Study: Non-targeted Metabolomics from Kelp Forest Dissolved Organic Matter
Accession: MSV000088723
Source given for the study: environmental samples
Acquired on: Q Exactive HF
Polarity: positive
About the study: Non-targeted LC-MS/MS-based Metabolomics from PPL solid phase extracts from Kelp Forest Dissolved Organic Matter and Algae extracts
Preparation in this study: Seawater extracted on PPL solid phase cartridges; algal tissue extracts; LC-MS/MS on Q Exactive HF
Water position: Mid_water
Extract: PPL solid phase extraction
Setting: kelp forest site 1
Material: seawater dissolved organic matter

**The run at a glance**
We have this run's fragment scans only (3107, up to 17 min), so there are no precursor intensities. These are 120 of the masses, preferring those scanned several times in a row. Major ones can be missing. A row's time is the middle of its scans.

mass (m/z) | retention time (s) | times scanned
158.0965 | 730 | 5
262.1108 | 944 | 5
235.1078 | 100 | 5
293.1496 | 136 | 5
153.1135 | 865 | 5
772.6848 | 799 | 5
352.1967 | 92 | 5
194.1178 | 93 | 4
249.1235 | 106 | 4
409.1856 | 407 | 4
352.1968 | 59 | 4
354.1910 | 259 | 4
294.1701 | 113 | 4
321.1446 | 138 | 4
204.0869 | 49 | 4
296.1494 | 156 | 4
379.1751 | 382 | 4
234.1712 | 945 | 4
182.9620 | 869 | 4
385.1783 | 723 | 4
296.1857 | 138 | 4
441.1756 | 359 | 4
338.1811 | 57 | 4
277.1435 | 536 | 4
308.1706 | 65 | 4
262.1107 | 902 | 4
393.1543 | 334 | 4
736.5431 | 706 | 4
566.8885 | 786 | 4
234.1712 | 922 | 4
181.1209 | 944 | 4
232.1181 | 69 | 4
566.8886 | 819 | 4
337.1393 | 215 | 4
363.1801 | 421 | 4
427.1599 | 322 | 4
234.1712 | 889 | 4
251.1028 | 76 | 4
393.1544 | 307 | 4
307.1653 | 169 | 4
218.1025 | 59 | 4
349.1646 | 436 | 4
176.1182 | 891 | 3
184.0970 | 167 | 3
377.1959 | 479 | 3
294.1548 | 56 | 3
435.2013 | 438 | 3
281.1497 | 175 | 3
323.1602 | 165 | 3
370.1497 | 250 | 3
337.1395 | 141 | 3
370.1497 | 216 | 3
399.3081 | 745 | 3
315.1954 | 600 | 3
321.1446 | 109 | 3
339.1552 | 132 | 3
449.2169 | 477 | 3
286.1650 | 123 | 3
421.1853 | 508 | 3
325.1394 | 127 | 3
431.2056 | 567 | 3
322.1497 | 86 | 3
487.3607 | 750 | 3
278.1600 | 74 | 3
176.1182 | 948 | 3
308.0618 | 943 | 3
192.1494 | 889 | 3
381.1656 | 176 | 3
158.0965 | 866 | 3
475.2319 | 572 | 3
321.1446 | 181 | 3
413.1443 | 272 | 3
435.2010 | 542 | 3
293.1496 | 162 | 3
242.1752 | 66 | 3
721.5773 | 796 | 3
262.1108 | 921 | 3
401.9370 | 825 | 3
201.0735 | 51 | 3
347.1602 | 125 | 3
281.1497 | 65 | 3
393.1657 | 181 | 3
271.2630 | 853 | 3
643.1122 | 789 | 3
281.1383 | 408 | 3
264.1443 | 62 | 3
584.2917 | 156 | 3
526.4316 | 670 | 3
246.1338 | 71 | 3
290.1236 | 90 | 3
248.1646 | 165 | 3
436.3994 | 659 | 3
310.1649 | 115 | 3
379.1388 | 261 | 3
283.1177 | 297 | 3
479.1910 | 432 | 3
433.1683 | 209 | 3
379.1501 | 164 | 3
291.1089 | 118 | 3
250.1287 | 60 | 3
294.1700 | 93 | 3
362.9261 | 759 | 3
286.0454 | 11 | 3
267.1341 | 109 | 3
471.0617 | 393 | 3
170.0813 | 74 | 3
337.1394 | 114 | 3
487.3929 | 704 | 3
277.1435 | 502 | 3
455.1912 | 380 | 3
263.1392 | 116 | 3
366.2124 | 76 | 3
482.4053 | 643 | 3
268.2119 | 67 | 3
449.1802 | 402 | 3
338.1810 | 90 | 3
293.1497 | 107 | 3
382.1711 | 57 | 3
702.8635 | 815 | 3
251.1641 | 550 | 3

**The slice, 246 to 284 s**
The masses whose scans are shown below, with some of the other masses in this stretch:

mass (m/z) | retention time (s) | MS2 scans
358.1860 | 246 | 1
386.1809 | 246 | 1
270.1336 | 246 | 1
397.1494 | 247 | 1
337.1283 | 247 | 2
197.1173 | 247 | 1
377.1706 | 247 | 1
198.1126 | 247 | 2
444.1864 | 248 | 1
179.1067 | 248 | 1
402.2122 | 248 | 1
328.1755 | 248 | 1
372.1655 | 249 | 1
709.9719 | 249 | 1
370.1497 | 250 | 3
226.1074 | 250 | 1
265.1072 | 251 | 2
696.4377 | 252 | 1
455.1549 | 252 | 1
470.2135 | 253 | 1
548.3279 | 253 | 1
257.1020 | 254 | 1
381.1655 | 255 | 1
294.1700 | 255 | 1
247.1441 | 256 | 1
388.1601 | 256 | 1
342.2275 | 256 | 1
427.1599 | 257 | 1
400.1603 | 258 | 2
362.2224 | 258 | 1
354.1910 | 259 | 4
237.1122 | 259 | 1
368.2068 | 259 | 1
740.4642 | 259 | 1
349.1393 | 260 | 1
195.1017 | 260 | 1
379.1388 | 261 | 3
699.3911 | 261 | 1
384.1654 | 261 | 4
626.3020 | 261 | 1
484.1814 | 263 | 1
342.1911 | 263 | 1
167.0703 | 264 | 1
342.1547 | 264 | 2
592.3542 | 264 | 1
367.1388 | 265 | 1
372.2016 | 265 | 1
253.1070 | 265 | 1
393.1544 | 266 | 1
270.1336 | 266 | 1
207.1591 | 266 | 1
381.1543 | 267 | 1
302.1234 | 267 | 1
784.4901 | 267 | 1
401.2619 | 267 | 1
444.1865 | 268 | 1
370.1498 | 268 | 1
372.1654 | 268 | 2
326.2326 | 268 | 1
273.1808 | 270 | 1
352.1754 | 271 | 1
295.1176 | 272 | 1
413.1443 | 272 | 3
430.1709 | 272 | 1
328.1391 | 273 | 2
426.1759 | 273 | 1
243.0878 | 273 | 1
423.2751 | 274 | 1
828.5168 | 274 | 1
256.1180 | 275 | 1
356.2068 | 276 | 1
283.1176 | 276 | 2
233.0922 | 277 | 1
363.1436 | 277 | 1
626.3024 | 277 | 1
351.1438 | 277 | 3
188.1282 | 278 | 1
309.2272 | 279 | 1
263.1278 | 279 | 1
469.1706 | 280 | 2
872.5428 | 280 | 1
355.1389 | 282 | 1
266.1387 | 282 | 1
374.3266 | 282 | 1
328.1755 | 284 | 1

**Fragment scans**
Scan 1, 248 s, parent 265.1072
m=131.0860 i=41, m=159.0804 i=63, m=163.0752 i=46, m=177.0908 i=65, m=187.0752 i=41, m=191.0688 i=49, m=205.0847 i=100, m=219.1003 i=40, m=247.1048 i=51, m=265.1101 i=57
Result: Fragments with one fitting formula: 159.0804 C11H11O+, 131.0860 C10H11+.

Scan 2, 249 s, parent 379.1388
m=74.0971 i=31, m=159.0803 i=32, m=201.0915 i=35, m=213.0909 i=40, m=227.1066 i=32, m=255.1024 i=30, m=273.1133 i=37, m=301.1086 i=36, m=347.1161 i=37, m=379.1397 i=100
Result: The ion is C19H23O8+.
Annotated peaks: 159.0803 C11H11O+; 201.0915 C13H13O2+ loss of C6H10O6; 213.0909 C14H13O2+ loss of C5H10O6; 227.1066 C15H15O2+ loss of C4H8O6; 255.1024 C16H15O3+ loss of C3H8O5; 273.1133 C16H17O4+ loss of C3H6O4; 379.1397 C19H23O8+ precursor

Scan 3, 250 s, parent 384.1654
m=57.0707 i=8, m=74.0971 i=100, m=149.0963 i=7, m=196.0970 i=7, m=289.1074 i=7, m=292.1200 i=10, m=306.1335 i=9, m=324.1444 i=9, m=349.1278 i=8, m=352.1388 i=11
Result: The ion is C18H26NO8+.
Annotated peaks: 57.0707 C4H9+; 74.0971 C4H12N+; 149.0963 C10H13O+; 196.0970 C10H14NO3+ loss of C8H12O5; 289.1074 C16H17O5+; 306.1335 C16H20NO5+ loss of C2H6O3; 324.1444 C16H22NO6+ loss of C2H4O2; 349.1278 C18H21O7+ loss of H2O + NH3; 352.1388 C17H22NO7+ loss of CH4O

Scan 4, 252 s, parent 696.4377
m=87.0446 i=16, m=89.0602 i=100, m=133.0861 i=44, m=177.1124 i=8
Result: [M+NH4]+ of C30H62O16, probably HO-PEG15-OH, OCCOCCOCCOCCOCCOCCOCCOCCOCCOCCOCCOCCOCCOCCOCCO. Class: Organooxygen compounds.
Annotated peaks: 87.0446 C4H7O2+; 89.0602 C4H9O2+; 133.0861 C6H13O3+; 177.1124 C8H17O4+
Chance of each structure for C30H62O16 [M+NH4]+: 0.89 HO-PEG15-OH, OCCOCCOCCOCCOCCOCCOCCOCCOCCOCCOCCOCCOCCOCCOCCO; 0.11 something else

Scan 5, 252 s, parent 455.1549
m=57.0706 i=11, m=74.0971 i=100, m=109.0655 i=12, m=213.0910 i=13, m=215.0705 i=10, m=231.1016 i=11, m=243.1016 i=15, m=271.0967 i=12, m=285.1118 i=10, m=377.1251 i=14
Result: Ion formula probably C21H27O11+.

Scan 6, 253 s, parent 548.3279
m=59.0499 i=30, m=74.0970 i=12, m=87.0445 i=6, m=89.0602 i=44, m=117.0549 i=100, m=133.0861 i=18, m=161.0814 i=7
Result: [M+NH4]+ of C23H46O13, probably COC(=O)COCCOCCOCCOCCOCCOCCOCCOCCOCCOCCO. Class: Carboxylic acids and derivatives.
Annotated peaks: 59.0499 C3H7O+; 87.0445 C4H7O2+; 89.0602 C4H9O2+; 117.0549 C5H9O3+; 133.0861 C6H13O3+; 161.0814 C7H13O4+
Chance of each structure for C23H46O13 [M+NH4]+: 0.72 COC(=O)COCCOCCOCCOCCOCCOCCOCCOCCOCCOCCO; 0.04 O=C(O)CCOCCOCCOCCOCCOCCOCCOCCOCCOCCOCCO; 0.24 something else

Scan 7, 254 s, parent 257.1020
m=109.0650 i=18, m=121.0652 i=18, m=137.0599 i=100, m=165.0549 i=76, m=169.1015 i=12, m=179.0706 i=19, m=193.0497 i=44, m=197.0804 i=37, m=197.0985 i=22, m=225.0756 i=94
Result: Likely formula C12H16O6 ([M+H]+, ion C12H17O6+).
Annotated peaks: 109.0650 C7H9O+ loss of C5H8O5; 121.0652 C8H9O+ loss of C4H8O5; 137.0599 C8H9O2+ loss of C4H8O4; 165.0549 C9H9O3+ loss of C3H8O3; 179.0706 C10H11O3+ loss of C2H6O3; 193.0497 C10H9O4+; 197.0804 C10H13O4+ loss of C2H4O2; 225.0756 C11H13O5+ loss of CH4O

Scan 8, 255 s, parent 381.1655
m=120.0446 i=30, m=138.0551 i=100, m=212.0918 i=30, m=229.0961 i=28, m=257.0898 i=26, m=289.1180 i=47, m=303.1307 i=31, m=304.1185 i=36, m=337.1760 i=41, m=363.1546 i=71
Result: Likely formula C18H24N2O7 ([M+H]+, ion C18H25N2O7+).
Annotated peaks: 120.0446 C7H6NO+; 138.0551 C7H8NO2+; 212.0918 C10H14NO4+ loss of C8H11NO3; 257.0898 C11H15NO6+•; 289.1180 C15H17N2O4+ loss of C3H8O3; 304.1185 C16H18NO5+ loss of C2H7NO2; 337.1760 C17H25N2O5+ loss of CO2; 363.1546 C18H23N2O6+ loss of H2O

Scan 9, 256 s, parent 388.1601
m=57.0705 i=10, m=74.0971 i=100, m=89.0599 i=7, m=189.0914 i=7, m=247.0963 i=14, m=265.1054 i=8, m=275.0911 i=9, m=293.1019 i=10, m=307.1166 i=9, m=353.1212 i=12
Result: The ion is C17H26NO9+.
Annotated peaks: 57.0705 C4H9+; 89.0599 C4H9O2+; 189.0914 C12H13O2+ loss of C5H13NO7; 247.0963 C14H15O4+; 275.0911 C15H15O5+; 293.1019 C15H17O6+

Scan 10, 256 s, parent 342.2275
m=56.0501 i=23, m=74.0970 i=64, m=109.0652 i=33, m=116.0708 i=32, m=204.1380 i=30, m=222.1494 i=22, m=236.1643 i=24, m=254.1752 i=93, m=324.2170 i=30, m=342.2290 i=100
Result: Likely formula C18H31NO5 ([M+H]+, ion C18H32NO5+).
Annotated peaks: 56.0501 C3H6N+; 74.0970 C4H12N+; 109.0652 C7H9O+; 116.0708 C5H10NO2+; 222.1494 C13H20NO2+ loss of C5H12O3; 236.1643 C14H22NO2+ loss of C4H10O3; 254.1752 C14H24NO3+ loss of C4H8O2; 324.2170 C18H30NO4+ loss of H2O; 342.2290 C18H32NO5+ precursor

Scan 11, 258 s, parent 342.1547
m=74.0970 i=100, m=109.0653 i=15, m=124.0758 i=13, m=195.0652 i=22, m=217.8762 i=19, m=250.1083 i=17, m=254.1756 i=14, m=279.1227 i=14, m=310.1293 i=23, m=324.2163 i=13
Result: The ion is C16H24NO7+.
Annotated peaks: 109.0653 C7H9O+; 195.0652 C10H11O4+ loss of C6H13NO3; 250.1083 C13H16NO4+ loss of C3H8O3; 254.1756 C14H24NO3+ loss of C2O4; 279.1227 C15H19O5+ loss of CH5NO2; 310.1293 C15H20NO6+ loss of CH4O

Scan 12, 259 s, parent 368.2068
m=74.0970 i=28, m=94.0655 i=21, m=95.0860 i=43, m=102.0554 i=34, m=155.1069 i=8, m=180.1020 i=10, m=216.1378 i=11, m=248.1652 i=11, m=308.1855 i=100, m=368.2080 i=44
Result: Likely formula C19H29NO6 ([M+H]+, ion C19H30NO6+).
Annotated peaks: 74.0970 C4H12N+; 94.0655 C6H8N+; 95.0860 C7H11+; 102.0554 C4H8NO2+; 155.1069 C9H15O2+; 180.1020 C10H14NO2+ loss of C9H16O4; 216.1378 C14H18NO+ loss of C5H12O5; 248.1652 C15H22NO2+ loss of C4H8O4; 308.1855 C17H26NO4+ loss of C2H4O2; 368.2080 C19H30NO6+ precursor

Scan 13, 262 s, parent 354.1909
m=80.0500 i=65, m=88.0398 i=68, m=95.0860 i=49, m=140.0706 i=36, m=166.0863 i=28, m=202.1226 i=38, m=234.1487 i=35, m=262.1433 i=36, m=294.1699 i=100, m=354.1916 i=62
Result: Likely formula C18H27NO6 ([M+H]+, ion C18H28NO6+).
Annotated peaks: 80.0500 C5H6N+; 88.0398 C3H6NO2+; 95.0860 C7H11+; 140.0706 C7H10NO2+; 166.0863 C9H12NO2+ loss of C9H16O4; 202.1226 C13H16NO+ loss of C5H12O5; 234.1487 C14H20NO2+ loss of C4H8O4; 262.1433 C15H20NO3+ loss of C3H8O3; 294.1699 C16H24NO4+ loss of C2H4O2; 354.1916 C18H28NO6+ precursor
Chance of each structure for C18H27NO6 [M+H]+: 0.14 COC(=O)CC1C(C(C)=CC=CC(C)C(=O)OC)CNC1C(=O)OC (in silico); 0.86 something else

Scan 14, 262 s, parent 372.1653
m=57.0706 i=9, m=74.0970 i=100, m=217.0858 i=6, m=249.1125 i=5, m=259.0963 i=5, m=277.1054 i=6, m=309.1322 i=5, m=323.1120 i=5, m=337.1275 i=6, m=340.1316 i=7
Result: The ion is C17H26NO8+.
Annotated peaks: 57.0706 C4H9+; 249.1125 C14H17O4+ loss of C3H9NO4; 259.0963 C15H15O4+

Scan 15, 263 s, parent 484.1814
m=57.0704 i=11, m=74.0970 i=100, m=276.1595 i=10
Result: Fragments with one fitting formula: 74.0970 C4H12N+, 57.0704 C4H9+.

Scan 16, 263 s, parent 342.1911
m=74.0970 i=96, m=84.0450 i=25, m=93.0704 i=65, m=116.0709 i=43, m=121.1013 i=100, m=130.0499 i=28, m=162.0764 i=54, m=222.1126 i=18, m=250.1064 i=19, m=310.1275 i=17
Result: The ion is C17H28NO6+.
Annotated peaks: 74.0970 C4H12N+; 84.0450 C4H6NO+; 93.0704 C7H9+; 116.0709 C5H10NO2+; 121.1013 C9H13+; 130.0499 C5H8NO3+; 162.0764 C6H12NO4+ loss of C11H16O2; 222.1126 C12H16NO3+ loss of C5H12O3

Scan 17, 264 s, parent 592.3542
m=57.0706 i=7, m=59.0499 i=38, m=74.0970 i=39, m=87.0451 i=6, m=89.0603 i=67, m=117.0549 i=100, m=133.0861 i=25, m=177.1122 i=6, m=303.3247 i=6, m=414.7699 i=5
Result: The ion is C25H54NO14+. Class: Carboxylic acids and derivatives.
Annotated peaks: 57.0706 C4H9+; 59.0499 C3H7O+; 87.0451 C4H7O2+; 89.0603 C4H9O2+; 117.0549 C5H9O3+; 133.0861 C6H13O3+; 177.1122 C8H17O4+

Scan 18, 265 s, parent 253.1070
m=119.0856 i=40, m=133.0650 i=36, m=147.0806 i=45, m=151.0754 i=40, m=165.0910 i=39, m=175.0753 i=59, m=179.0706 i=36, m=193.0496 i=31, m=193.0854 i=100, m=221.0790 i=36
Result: The ion is C13H17O5+.
Annotated peaks: 119.0856 C9H11+ loss of C4H6O5; 133.0650 C9H9O+ loss of C4H8O4; 147.0806 C10H11O+ loss of C3H6O4; 151.0754 C9H11O2+ loss of C4H6O3; 165.0910 C10H13O2+ loss of C3H4O3; 175.0753 C11H11O2+ loss of C2H6O3; 179.0706 C10H11O3+ loss of C3H6O2; 193.0496 C10H9O4+ loss of C3H8O; 193.0854 C11H13O3+ loss of C2H4O2

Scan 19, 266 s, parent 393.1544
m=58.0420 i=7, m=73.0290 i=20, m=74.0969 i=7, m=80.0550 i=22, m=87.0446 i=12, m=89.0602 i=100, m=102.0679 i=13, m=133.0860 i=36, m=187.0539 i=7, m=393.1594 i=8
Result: Likely formula C20H24O8 ([M+H]+, ion C20H25O8+).
Annotated peaks: 73.0290 C3H5O2+; 87.0446 C4H7O2+; 89.0602 C4H9O2+; 133.0860 C6H13O3+; 393.1594 C20H25O8+ precursor

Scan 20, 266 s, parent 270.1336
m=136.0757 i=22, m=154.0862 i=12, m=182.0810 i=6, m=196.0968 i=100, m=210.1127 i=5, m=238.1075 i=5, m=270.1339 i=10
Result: The ion is C13H20NO5+.
Annotated peaks: 136.0757 C8H10NO+ loss of C5H10O4; 154.0862 C8H12NO2+ loss of C5H8O3; 182.0810 C9H12NO3+ loss of C4H8O2; 196.0968 C10H14NO3+ loss of C3H6O2; 210.1127 C11H16NO3+ loss of C2H4O2; 238.1075 C12H16NO4+ loss of CH4O; 270.1339 C13H20NO5+ precursor

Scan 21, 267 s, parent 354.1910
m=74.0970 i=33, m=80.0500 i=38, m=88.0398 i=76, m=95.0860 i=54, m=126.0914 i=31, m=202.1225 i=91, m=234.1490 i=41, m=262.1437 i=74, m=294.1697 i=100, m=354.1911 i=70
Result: Likely formula C18H27NO6 ([M+H]+, ion C18H28NO6+).
Annotated peaks: 74.0970 C4H12N+; 80.0500 C5H6N+; 88.0398 C3H6NO2+; 95.0860 C7H11+; 126.0914 C7H12NO+; 202.1225 C13H16NO+ loss of C5H12O5; 234.1490 C14H20NO2+ loss of C4H8O4; 262.1437 C15H20NO3+ loss of C3H8O3; 294.1697 C16H24NO4+ loss of C2H4O2; 354.1911 C18H28NO6+ precursor
Chance of each structure for C18H27NO6 [M+H]+: 0.14 COC(=O)CC1C(C(C)=CC=CC(C)C(=O)OC)CNC1C(=O)OC (in silico); 0.86 something else

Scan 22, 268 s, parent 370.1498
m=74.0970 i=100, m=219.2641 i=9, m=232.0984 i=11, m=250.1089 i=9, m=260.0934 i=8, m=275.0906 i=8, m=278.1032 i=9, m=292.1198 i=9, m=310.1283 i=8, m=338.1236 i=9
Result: Ion formula probably C17H24NO8+.
Annotated peaks: 74.0970 C4H12N+; 278.1032 C14H16NO5+ loss of C3H8O3; 310.1283 C15H20NO6+ loss of C2H4O2; 338.1236 C16H20NO7+ loss of CH4O

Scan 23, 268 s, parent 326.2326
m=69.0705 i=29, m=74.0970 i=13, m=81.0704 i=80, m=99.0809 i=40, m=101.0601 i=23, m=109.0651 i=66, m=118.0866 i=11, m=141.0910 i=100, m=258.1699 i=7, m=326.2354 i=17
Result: The ion is C18H32NO4+.
Annotated peaks: 69.0705 C5H9+; 74.0970 C4H12N+; 81.0704 C6H9+; 99.0809 C6H11O+; 101.0601 C5H9O2+; 109.0651 C7H9O+; 118.0866 C5H12NO2+; 141.0910 C8H13O2+ loss of C10H19NO2; 258.1699 C13H24NO4+ loss of C5H8; 326.2354 C18H32NO4+ precursor

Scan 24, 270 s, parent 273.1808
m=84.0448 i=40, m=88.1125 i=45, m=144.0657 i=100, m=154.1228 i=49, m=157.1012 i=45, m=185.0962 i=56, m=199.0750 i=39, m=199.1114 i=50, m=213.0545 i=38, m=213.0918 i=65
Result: The ion is C13H25N2O4+. A better scan would help confirm this.

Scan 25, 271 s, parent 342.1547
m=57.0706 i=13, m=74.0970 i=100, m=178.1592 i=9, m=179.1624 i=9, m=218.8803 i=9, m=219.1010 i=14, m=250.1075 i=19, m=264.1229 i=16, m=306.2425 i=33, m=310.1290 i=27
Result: The ion is C16H24NO7+.
Annotated peaks: 57.0706 C4H9+; 74.0970 C4H12N+; 178.1592 C12H20N+ loss of C4H4O7; 219.1010 C13H15O3+ loss of C3H9NO4; 250.1075 C13H16NO4+ loss of C3H8O3; 264.1229 C14H18NO4+ loss of C2H6O3; 310.1290 C15H20NO6+ loss of CH4O

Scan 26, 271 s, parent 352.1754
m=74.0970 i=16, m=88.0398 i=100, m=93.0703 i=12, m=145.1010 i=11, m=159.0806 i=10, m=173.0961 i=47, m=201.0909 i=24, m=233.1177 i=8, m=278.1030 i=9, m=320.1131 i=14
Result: The ion is C18H26NO6+.
Annotated peaks: 74.0970 C4H12N+; 88.0398 C3H6NO2+; 93.0703 C7H9+; 145.1010 C11H13+; 159.0806 C11H11O+ loss of C7H15NO5; 173.0961 C12H13O+ loss of C6H13NO5; 201.0909 C13H13O2+ loss of C5H13NO4; 233.1177 C14H17O3+ loss of C4H9NO3; 278.1030 C14H16NO5+ loss of C4H10O

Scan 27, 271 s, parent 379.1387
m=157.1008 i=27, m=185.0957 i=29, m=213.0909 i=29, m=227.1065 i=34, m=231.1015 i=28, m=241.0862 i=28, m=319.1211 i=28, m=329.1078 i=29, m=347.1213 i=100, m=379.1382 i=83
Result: The ion is C19H23O8+.
Annotated peaks: 157.1008 C12H13+; 185.0957 C13H13O+ loss of C6H10O7; 213.0909 C14H13O2+ loss of C5H10O6; 227.1065 C15H15O2+ loss of C4H8O6; 231.1015 C14H15O3+ loss of C5H8O5; 241.0862 C15H13O3+ loss of C4H10O5; 379.1382 C19H23O8+ precursor

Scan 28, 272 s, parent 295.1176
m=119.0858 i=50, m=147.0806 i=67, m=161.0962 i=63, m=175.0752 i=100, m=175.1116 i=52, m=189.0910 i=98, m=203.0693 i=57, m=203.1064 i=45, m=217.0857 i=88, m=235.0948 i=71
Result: Likely formula C15H18O6 ([M+H]+, ion C15H19O6+).
Annotated peaks: 119.0858 C9H11+ loss of C6H8O6; 147.0806 C10H11O+ loss of C5H8O5; 161.0962 C11H13O+ loss of C4H6O5; 175.0752 C11H11O2+ loss of C4H8O4; 175.1116 C12H15O+ loss of C3H4O5; 189.0910 C12H13O2+ loss of C3H6O4; 203.1064 C13H15O2+ loss of C2H4O4; 217.0857 C13H13O3+ loss of C2H6O3

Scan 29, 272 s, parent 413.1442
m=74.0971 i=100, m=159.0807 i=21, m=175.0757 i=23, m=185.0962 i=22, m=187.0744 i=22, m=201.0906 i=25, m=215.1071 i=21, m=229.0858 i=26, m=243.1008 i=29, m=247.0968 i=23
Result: Ion formula probably C19H25O10+.
Annotated peaks: 159.0807 C11H11O+; 175.0757 C11H11O2+; 185.0962 C13H13O+; 201.0906 C13H13O2+; 215.1071 C14H15O2+ loss of C5H10O8; 229.0858 C14H13O3+ loss of C5H12O7; 247.0968 C14H15O4+ loss of C5H10O6

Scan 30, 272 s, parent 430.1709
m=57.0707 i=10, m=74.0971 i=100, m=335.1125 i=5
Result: Ion formula probably C19H28NO10+. This ion alone may not settle the call.
Annotated peaks: 57.0707 C4H9+; 335.1125 C17H19O7+

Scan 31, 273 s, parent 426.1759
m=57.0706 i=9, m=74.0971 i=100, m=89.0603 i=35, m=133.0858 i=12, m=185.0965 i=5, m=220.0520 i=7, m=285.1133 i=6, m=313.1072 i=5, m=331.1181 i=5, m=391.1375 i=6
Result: Ion formula probably C20H28NO9+.
Annotated peaks: 57.0706 C4H9+; 74.0971 C4H12N+; 89.0603 C4H9O2+; 133.0858 C6H13O3+; 185.0965 C13H13O+; 285.1133 C17H17O4+; 313.1072 C18H17O5+; 331.1181 C18H19O6+

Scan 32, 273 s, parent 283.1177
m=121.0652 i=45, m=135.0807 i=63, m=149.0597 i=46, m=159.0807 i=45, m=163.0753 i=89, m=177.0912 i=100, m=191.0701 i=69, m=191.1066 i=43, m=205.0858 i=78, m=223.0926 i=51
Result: Likely formula C14H18O6 ([M+H]+, ion C14H19O6+).
Annotated peaks: 121.0652 C8H9O+ loss of C6H10O5; 135.0807 C9H11O+ loss of C5H8O5; 149.0597 C9H9O2+ loss of C5H10O4; 159.0807 C11H11O+ loss of C3H8O5; 163.0753 C10H11O2+ loss of C4H8O4; 177.0912 C11H13O2+ loss of C3H6O4; 191.0701 C11H11O3+ loss of C3H8O3; 191.1066 C12H15O2+ loss of C2H4O4; 205.0858 C12H13O3+ loss of C2H6O3
Chance of each structure for C14H18O6 [M+H]+: 0.37 CC1CCC2C(=O)C(=O)OC3OC4(C)CCC1C32OO4; 0.05 CC1C(=O)OC2OC3(C)CCC4CC(=O)CC1C42OO3; 0.58 something else

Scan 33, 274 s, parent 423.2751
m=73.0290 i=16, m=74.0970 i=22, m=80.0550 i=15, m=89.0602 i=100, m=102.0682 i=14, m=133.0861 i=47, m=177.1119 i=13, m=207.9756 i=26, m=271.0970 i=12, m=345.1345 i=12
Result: Fragments with one fitting formula: 133.0861 C6H13O3+, 89.0602 C4H9O2+, 74.0970 C4H12N+, 73.0290 C3H5O2+.

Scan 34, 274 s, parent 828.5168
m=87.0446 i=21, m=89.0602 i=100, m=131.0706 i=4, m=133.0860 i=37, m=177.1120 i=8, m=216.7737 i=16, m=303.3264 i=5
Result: [M+NH4]+ of C36H74O19; best candidate, uncertain: OCCOCCOCCOCCOCCOCCOCCOCCOCCOCCOCCOCCOCCOCCOCCOCCOCCOCCO. Class: Organooxygen compounds.
Annotated peaks: 87.0446 C4H7O2+; 89.0602 C4H9O2+; 131.0706 C6H11O3+; 133.0860 C6H13O3+; 177.1120 C8H17O4+
Chance of each structure for C36H74O19 [M+NH4]+: 0.68 OCCOCCOCCOCCOCCOCCOCCOCCOCCOCCOCCOCCOCCOCCOCCOCCOCCOCCO; 0.32 something else

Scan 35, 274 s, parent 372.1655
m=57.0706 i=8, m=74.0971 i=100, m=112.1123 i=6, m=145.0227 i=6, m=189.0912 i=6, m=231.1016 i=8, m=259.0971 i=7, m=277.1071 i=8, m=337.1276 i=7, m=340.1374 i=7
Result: Ion formula probably C17H26NO8+.
Annotated peaks: 57.0706 C4H9+; 74.0971 C4H12N+; 112.1123 C7H14N+; 189.0912 C12H13O2+ loss of C5H13NO6; 231.1016 C14H15O3+; 259.0971 C15H15O4+; 277.1071 C15H17O5+

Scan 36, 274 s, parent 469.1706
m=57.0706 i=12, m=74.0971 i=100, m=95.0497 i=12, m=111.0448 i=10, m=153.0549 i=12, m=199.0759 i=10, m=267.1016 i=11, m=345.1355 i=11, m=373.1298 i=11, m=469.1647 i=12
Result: Ion formula probably C22H29O11+. Much of the strong signal is not assigned to this ion.

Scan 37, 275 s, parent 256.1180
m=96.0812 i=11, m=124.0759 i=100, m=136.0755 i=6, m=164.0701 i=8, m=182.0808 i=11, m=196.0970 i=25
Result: Likely formula C12H17NO5 ([M+H]+, ion C12H18NO5+).
Annotated peaks: 96.0812 C6H10N+ loss of C6H8O5; 124.0759 C7H10NO+ loss of C5H8O4; 136.0755 C8H10NO+ loss of C4H8O4; 164.0701 C9H10NO2+ loss of C3H8O3; 182.0808 C9H12NO3+ loss of C3H6O2; 196.0970 C10H14NO3+ loss of C2H4O2

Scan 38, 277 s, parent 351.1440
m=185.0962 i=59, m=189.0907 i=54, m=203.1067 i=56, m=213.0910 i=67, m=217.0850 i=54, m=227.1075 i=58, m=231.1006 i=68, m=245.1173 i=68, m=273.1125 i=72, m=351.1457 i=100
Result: Likely formula C18H22O7 ([M+H]+, ion C18H23O7+).
Annotated peaks: 185.0962 C13H13O+ loss of C5H10O6; 189.0907 C12H13O2+ loss of C6H10O5; 203.1067 C13H15O2+ loss of C5H8O5; 213.0910 C14H13O2+ loss of C4H10O5; 227.1075 C15H15O2+ loss of C3H8O5; 245.1173 C15H17O3+ loss of C3H6O4; 273.1125 C16H17O4+ loss of C2H6O3; 351.1457 C18H23O7+ precursor

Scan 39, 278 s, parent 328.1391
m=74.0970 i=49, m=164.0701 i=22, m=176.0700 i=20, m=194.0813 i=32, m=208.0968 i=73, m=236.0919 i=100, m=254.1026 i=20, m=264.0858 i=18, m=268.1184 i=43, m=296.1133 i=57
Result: Likely formula C15H21NO7 ([M+H]+, ion C15H22NO7+).
Annotated peaks: 74.0970 C4H12N+; 164.0701 C9H10NO2+ loss of C6H12O5; 176.0700 C10H10NO2+ loss of C5H12O5; 194.0813 C10H12NO3+ loss of C5H10O4; 208.0968 C11H14NO3+ loss of C4H8O4; 236.0919 C12H14NO4+ loss of C3H8O3; 254.1026 C12H16NO5+ loss of C3H6O2; 268.1184 C13H18NO5+ loss of C2H4O2; 296.1133 C14H18NO6+ loss of CH4O

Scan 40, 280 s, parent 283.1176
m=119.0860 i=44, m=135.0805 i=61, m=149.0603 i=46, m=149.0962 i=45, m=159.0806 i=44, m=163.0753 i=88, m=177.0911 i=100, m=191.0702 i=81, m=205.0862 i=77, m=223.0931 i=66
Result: The ion is C14H19O6+.
Annotated peaks: 119.0860 C9H11+ loss of C5H8O6; 135.0805 C9H11O+ loss of C5H8O5; 149.0603 C9H9O2+ loss of C5H10O4; 149.0962 C10H13O+ loss of C4H6O5; 159.0806 C11H11O+ loss of C3H8O5; 163.0753 C10H11O2+ loss of C4H8O4; 177.0911 C11H13O2+ loss of C3H6O4; 191.0702 C11H11O3+ loss of C3H8O3; 205.0862 C12H13O3+ loss of C2H6O3

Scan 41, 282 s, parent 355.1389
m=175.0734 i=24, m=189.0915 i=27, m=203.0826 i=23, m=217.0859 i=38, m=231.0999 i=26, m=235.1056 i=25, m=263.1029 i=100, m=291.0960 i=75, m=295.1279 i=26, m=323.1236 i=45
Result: Ion formula probably C17H23O8+.
Annotated peaks: 189.0915 C12H13O2+ loss of C5H10O6; 217.0859 C13H13O3+ loss of C4H10O5
Chance of each structure for C17H22O8 [M+H]+: 0.19 CC(=O)OCC1=C2C(=CC3(C)CCC(O)(O3)C(C)(O)CC2O)OC1=O; 0.05 C=C1C(=O)OC2C1CC(OC(C)=O)C(C)(O)C1(O)C(O)C3OC3(C)C21; 0.76 something else

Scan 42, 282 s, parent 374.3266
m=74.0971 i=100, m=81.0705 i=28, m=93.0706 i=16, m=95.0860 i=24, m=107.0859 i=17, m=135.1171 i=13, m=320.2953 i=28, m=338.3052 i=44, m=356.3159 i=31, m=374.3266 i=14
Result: Likely formula C21H43NO4 ([M+H]+, ion C21H44NO4+).
Annotated peaks: 74.0971 C4H12N+; 81.0705 C6H9+; 93.0706 C7H9+; 95.0860 C7H11+; 107.0859 C8H11+; 135.1171 C10H15+; 320.2953 C21H38NO+ loss of 3 H2O; 338.3052 C21H40NO2+ loss of 2 H2O; 356.3159 C21H42NO3+ loss of H2O; 374.3266 C21H44NO4+ precursor

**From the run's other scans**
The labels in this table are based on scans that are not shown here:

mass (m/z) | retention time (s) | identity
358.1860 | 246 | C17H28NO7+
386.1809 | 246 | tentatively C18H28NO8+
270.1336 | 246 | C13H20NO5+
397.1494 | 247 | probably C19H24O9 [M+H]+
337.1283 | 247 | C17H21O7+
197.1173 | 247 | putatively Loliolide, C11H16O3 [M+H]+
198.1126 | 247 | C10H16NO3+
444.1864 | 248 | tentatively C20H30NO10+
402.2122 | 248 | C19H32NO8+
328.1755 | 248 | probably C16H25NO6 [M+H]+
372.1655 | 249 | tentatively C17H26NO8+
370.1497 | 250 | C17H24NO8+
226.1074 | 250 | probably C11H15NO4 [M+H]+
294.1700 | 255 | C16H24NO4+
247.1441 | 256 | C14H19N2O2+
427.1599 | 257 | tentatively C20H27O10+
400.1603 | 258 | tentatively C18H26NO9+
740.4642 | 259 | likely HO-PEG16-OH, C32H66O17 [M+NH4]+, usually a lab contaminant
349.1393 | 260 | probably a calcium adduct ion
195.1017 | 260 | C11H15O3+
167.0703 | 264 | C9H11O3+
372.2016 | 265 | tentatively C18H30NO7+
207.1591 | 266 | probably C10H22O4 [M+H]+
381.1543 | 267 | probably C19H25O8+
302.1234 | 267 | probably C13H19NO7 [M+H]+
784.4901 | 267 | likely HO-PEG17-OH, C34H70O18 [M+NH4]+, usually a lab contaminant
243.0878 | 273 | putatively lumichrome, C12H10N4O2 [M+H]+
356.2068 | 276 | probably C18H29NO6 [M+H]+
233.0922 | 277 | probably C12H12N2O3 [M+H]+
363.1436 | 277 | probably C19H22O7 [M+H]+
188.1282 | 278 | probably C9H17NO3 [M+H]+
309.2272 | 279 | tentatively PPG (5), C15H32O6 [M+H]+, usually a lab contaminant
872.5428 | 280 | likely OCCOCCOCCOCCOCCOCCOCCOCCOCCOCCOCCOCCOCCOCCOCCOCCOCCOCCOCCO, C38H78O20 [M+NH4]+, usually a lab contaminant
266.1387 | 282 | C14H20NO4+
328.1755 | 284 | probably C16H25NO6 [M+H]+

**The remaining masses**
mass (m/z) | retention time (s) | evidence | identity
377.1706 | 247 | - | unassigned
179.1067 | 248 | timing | probably [M+H-H2O]+ of the molecule that gives 197.1173 (putatively Loliolide)
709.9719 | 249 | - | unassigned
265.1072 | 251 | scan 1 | unassigned
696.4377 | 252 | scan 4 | likely HO-PEG15-OH, C30H62O16 [M+NH4]+, usually a lab contaminant
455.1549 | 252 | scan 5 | tentatively C21H27O11+
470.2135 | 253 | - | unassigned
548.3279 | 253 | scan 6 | likely COC(=O)COCCOCCOCCOCCOCCOCCOCCOCCOCCOCCO, C23H46O13 [M+NH4]+, usually a lab contaminant
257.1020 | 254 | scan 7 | probably C12H16O6 [M+H]+
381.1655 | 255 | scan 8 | probably C18H24N2O7 [M+H]+
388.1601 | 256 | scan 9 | C17H26NO9+
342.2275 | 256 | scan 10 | probably C18H31NO5 [M+H]+
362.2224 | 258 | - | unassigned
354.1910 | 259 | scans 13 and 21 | probably C18H27NO6 [M+H]+
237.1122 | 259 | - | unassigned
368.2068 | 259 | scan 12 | probably C19H29NO6 [M+H]+
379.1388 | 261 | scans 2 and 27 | C19H23O8+
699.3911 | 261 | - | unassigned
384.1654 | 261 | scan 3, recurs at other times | C18H26NO8+ (perhaps background, or a peak's tail)
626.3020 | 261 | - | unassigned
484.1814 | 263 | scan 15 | unassigned
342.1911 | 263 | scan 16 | C17H28NO6+
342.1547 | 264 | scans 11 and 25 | C16H24NO7+
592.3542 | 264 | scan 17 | C25H54NO14+, in a PEG-type series, so probably a contaminant
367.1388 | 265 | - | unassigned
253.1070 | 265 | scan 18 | C13H17O5+
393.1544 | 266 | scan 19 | probably C20H24O8 [M+H]+
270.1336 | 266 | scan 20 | C13H20NO5+
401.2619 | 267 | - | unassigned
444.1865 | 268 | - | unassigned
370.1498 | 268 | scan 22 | tentatively C17H24NO8+
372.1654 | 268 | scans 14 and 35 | C17H26NO8+
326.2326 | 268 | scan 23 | C18H32NO4+
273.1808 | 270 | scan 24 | probably C13H25N2O4+
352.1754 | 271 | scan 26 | C18H26NO6+
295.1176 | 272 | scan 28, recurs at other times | probably C15H18O6 [M+H]+ (perhaps background, or a peak's tail)
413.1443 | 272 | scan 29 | tentatively C19H25O10+
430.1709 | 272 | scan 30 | tentatively C19H28NO10+
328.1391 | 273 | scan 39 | probably C15H21NO7 [M+H]+
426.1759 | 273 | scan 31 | tentatively C20H28NO9+
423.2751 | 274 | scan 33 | unassigned
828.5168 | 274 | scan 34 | tentatively OCCOCCOCCOCCOCCOCCOCCOCCOCCOCCOCCOCCOCCOCCOCCOCCOCCOCCO, C36H74O19 [M+NH4]+, usually a lab contaminant
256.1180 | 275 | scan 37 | probably C12H17NO5 [M+H]+
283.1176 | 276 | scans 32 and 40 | probably C14H18O6 [M+H]+
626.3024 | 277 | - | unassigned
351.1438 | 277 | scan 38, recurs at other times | probably C18H22O7 [M+H]+ (perhaps background, or a peak's tail)
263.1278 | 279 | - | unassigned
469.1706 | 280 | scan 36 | tentatively C22H29O11+ (the spectrum may be mixed)
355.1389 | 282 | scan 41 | tentatively C17H23O8+
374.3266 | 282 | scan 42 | probably C21H43NO4 [M+H]+

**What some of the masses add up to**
- At 247 s, 2 masses probably come from one molecule, putatively Loliolide (C11H16O3): 197.1173 [M+H]+ and 179.1067 [M+H-H2O]+.